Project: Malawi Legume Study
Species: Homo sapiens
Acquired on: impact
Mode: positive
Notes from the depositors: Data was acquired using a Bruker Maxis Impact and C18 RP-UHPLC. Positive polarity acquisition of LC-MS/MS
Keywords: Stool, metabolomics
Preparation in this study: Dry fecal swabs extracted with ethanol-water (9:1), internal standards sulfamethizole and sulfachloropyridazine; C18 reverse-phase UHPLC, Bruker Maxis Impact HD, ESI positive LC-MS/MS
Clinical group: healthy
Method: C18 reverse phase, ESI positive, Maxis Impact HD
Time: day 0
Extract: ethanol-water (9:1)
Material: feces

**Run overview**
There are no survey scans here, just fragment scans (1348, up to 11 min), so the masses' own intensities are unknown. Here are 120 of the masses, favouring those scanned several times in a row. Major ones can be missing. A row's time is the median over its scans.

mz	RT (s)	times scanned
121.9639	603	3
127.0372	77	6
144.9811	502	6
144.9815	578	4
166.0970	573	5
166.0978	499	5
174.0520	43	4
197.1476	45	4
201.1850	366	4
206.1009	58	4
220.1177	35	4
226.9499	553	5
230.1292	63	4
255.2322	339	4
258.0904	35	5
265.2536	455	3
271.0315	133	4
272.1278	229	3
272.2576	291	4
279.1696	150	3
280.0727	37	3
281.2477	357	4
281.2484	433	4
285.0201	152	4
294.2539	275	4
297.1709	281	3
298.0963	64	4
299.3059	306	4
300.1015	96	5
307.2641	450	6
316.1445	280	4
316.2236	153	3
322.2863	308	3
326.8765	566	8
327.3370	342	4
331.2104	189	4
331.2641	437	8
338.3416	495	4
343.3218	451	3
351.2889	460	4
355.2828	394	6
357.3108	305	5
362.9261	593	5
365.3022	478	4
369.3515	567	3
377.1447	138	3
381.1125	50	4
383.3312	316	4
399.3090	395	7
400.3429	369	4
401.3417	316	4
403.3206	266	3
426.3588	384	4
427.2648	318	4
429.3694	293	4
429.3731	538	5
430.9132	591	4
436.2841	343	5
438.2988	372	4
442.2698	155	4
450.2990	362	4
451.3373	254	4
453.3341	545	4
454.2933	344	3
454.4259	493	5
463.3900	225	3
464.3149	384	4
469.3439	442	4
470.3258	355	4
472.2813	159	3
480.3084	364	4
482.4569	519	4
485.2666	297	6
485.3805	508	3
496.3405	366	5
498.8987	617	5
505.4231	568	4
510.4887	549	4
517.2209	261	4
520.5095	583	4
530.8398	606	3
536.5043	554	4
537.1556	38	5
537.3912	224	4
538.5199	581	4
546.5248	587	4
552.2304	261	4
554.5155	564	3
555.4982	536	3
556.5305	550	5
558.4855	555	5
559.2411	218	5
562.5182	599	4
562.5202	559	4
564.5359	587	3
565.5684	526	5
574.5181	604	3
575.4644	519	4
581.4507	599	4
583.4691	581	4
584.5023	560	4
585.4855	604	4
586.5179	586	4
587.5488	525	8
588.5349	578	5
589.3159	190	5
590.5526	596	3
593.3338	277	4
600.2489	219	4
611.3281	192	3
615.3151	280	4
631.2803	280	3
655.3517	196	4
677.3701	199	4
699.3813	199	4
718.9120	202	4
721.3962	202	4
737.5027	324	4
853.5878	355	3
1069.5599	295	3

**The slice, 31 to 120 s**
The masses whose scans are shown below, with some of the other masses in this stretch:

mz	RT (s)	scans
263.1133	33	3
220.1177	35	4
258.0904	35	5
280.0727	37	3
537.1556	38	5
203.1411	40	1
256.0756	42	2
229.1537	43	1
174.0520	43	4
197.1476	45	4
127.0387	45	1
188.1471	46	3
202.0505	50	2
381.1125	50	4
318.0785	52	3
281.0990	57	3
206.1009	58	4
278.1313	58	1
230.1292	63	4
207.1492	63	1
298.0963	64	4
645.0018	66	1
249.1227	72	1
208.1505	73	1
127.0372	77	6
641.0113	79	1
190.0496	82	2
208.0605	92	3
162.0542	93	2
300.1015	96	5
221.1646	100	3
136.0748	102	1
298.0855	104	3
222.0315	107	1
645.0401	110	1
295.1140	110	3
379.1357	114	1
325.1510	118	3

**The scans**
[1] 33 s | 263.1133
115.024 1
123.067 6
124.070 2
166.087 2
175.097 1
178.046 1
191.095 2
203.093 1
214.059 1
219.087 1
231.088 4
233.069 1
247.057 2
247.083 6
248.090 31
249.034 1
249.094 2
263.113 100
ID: Best ion formula, uncertain: C12H15N4O3+. Estimated probability 0.53.
Ranked candidates for C12H14N4O3 [M+H]+:
  COc1c(O)cc(Cc2cnc(N)nc2N)cc1O 7%
  COc1cc(Cc2cnc(N)nc2N)cc(O)c1O 3%
  not listed 90%
Fragment ions:
  123.067: C5H7N4+
  219.087: C10H11N4O2+ (C2H4O lost)
  231.088: C11H11N4O2+ (CH4O lost)
  247.083: C11H11N4O3+ (CH4 lost)
  248.090: C11H12N4O3+•
  263.113: precursor

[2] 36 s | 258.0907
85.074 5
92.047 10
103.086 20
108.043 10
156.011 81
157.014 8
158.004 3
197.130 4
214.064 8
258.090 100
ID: Likely formula C10H15N3O3S ([M+H]+, ion C10H16N3O3S+). Estimated probability 0.96.
Fragment ions:
  103.086: C4H11N2O+
  108.043: C6H6NO+
  156.011: C6H6NO2S+
  214.064: C8H12N3O2S+ (C2H4O lost)
  258.090: precursor

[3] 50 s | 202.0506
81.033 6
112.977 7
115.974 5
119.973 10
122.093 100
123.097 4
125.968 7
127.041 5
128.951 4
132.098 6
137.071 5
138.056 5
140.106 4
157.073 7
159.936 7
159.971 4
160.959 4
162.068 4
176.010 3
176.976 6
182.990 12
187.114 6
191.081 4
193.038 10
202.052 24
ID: Likely Cyclamate, O=S(=O)(O)NC1CCCCC1 (C6H13NO3S, [M+Na]+). Estimated probability 0.79. Likely class: Organic sulfuric acids and derivatives.
Ranked candidates for C6H13NO3S [M+Na]+:
  Cyclamate, O=S(=O)(O)NC1CCCCC1 79%
  not listed 21%
Fragment ions:
  81.033: C5H5O+
  122.093: C6H13NNa+ (SO3 lost)
  202.052: precursor

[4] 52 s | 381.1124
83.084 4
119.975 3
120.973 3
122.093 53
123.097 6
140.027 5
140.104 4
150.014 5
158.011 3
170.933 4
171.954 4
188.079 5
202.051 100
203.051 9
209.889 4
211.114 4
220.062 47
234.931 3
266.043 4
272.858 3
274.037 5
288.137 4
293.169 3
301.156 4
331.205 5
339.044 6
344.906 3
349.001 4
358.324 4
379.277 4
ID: Elutes with scan 3, and together they fit one molecule, C6H13NO3S, as [M+Na]+ there and [2M+Na]+ here. The ion is then C12H26N2NaO6S2+.
Fragment ions:
  122.093: C6H13NNa+
  140.104: C6H15NNaO+

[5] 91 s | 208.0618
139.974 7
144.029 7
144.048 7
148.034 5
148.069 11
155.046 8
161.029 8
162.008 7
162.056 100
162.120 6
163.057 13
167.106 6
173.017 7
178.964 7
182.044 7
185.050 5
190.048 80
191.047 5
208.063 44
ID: Ion formula C10H10NO4+; adduct and structure open. This scan alone may not settle the call.

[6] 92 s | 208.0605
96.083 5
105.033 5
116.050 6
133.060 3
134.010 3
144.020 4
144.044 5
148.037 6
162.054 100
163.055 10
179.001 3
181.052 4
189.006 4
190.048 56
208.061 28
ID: Ion formula C10H10NO4+; adduct and structure open. This scan alone may not settle the call.

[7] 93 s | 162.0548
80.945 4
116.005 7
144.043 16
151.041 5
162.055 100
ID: Likely formula C9H7NO2 ([M+H]+, ion C9H8NO2+).

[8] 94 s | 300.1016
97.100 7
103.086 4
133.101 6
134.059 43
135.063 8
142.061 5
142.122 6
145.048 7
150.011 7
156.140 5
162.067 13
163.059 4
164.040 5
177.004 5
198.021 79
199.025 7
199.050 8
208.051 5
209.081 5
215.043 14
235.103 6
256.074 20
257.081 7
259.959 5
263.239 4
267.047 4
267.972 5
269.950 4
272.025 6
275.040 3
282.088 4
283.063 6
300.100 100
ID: Likely formula C12H17N3O4S ([M+H]+, ion C12H18N3O4S+). Estimated probability 0.78.
Fragment ions:
  97.100: C7H13+
  103.086: C4H11N2O+
  133.101: C10H13+
  142.061: C5H8N3O2+
  142.122: C8H16NO+
  145.048: C6H9O4+
  150.011: C6H4N3S+
  162.067: C10H10O2+•
  198.021: C8H8NO3S+
  199.050: C11H7N2O2+
  209.081: C11H13O4+ (CH5N3S lost)
  256.074: C10H14N3O3S+ (C2H4O lost)
  300.100: precursor

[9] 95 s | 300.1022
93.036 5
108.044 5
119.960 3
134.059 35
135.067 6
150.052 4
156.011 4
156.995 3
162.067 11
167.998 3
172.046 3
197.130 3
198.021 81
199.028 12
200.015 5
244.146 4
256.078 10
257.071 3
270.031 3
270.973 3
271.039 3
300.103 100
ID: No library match. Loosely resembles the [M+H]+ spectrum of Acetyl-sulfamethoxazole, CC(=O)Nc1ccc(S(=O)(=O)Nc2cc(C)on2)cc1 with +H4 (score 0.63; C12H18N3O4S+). No confident formula.

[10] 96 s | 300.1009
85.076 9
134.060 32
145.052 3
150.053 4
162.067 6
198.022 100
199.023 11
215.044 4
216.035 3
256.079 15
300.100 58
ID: Likely formula C12H17N3O4S ([M+H]+, ion C12H18N3O4S+). Estimated probability 0.83. Likely class: Benzene and substituted derivatives.
Fragment ions:
  85.076: C4H9N2+
  134.060: C8H8NO+
  198.022: C8H8NO3S+
  300.100: precursor

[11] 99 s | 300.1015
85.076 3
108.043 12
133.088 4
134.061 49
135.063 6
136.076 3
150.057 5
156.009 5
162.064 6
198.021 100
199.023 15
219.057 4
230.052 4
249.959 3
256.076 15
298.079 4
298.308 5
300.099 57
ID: Likely formula C12H17N3O4S ([M+H]+, ion C12H18N3O4S+). This scan alone may not settle the call. Estimated probability 0.78.
Fragment ions:
  198.021: C8H8NO3S+
  300.099: precursor

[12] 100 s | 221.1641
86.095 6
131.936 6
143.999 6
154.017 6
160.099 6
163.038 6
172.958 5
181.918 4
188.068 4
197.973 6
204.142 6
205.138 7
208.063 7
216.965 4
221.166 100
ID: Ion formula C13H21N2O+; adduct and structure open. This scan alone may not settle the call.

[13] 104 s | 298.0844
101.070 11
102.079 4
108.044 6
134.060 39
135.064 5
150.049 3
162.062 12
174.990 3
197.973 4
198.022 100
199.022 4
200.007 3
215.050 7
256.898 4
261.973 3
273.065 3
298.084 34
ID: Likely formula C12H15N3O4S ([M+H]+, ion C12H16N3O4S+). Estimated probability 0.96.
Fragment ions:
  101.070: C4H9N2O+
  108.044: C6H6NO+
  134.060: C8H8NO+
  198.022: C8H8NO3S+
  298.084: precursor

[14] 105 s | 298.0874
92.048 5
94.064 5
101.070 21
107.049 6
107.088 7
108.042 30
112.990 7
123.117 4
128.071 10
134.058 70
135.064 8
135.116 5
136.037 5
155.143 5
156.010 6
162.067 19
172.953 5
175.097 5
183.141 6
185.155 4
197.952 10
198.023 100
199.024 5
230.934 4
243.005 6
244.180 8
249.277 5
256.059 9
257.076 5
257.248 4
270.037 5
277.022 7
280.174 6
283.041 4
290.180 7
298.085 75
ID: Likely formula C12H15N3O4S ([M+H]+, ion C12H16N3O4S+). This scan alone may not settle the call. Estimated probability 0.88.
Fragment ions:
  94.064: C6H8N+
  101.070: C4H9N2O+
  107.049: C7H7O+
  112.990: CH5O4S+
  123.117: C9H15+
  128.071: C6H10NO2+
  135.116: C10H15+
  156.010: C6H6NO2S+
  162.067: C10H10O2+•
  198.023: C11H6N2S+•
  298.085: precursor

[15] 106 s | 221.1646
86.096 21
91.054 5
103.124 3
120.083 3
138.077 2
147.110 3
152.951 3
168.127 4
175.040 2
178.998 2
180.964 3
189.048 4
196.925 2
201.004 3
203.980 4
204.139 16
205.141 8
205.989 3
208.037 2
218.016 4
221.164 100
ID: Likely formula C13H20N2O ([M+H]+, ion C13H21N2O+).

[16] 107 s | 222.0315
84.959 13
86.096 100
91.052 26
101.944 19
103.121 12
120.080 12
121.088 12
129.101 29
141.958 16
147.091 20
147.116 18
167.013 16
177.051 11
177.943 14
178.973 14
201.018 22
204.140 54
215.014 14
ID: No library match. No confident formula.

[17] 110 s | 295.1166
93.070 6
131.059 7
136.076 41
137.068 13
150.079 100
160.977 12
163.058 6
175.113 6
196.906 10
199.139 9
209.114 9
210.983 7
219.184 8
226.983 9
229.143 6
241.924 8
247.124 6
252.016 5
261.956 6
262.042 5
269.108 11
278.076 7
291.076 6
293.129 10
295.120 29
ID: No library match. No confident formula. Fragments with one fitting formula: 136.076 C8H10NO+, 93.070 C7H9+. Often a marker: 136.076 (tyrosine immonium); isomers are possible.

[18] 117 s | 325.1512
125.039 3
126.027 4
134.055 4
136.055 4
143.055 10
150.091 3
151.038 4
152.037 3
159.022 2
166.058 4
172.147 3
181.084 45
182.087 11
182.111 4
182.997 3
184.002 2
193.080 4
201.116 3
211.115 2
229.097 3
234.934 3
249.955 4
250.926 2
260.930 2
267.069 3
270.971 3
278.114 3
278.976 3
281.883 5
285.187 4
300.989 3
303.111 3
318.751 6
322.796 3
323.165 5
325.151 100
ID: Best ion formula, uncertain: C14H21N4O5+. This scan alone may not settle the call. Estimated probability 0.80.
Fragment ions:
  134.055: C3H8N3O3+
  143.055: C4H7N4O2+
  150.091: C9H12NO+
  151.038: C8H7O3+
  181.084: C8H11N3O2+•
  229.097: C13H13N2O2+
  278.114: C13H16N3O4+ (CH5NO lost)
  325.151: precursor

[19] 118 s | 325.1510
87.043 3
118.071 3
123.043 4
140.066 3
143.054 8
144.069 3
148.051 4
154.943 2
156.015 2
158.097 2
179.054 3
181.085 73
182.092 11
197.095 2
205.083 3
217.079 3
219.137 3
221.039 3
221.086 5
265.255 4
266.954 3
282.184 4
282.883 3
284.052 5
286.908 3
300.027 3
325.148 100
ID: Best ion formula, uncertain: C14H21N4O5+. This scan alone may not settle the call. Estimated probability 0.80.
Fragment ions:
  123.043: C7H7O2+
  148.051: C7H6N3O+
  181.085: C10H13O3+
  182.092: C8H12N3O2+
  221.086: C6H13N4O5+
  325.148: precursor

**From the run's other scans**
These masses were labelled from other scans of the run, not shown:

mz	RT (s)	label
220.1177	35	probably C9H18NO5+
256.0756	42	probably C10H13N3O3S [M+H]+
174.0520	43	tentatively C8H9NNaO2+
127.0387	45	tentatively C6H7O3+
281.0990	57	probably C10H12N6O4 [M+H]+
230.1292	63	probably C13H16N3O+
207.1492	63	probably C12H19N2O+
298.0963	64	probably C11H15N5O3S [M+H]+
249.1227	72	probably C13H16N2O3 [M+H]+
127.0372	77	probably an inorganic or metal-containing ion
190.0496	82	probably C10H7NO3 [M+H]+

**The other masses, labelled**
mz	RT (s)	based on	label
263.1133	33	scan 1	tentatively C12H15N4O3+
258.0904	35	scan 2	probably C10H15N3O3S [M+H]+
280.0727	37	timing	probably [M+Na]+ of the molecule that gives 258.0904 (C10H15N3O3S)
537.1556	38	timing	probably [2M+Na]+ of the molecule that gives 258.0904 (C10H15N3O3S)
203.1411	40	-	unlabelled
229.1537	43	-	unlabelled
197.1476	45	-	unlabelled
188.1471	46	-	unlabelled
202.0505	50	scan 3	likely Cyclamate, C6H13NO3S [M+Na]+
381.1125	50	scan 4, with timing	probably [2M+Na]+ of the molecule that gives 202.0505 (likely Cyclamate)
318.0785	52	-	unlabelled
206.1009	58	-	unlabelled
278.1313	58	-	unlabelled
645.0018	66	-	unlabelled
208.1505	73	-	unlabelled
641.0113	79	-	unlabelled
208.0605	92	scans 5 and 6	probably C10H10NO4+
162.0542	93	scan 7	probably C9H7NO2 [M+H]+
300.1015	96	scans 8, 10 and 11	probably C12H17N3O4S [M+H]+
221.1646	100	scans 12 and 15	probably C13H20N2O [M+H]+
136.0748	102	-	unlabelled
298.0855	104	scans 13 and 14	probably C12H15N3O4S [M+H]+
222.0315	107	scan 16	unlabelled
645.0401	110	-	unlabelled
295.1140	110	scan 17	unlabelled
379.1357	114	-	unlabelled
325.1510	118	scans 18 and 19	tentatively C14H21N4O5+

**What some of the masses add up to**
- At 35 s, 3 masses probably come from one molecule, C10H15N3O3S: 258.0904 [M+H]+, 280.0727 [M+Na]+ and 537.1556 [2M+Na]+.
- At 50 s, 2 masses probably come from one molecule, likely Cyclamate (C6H13NO3S): 202.0505 [M+Na]+ and 381.1125 [2M+Na]+.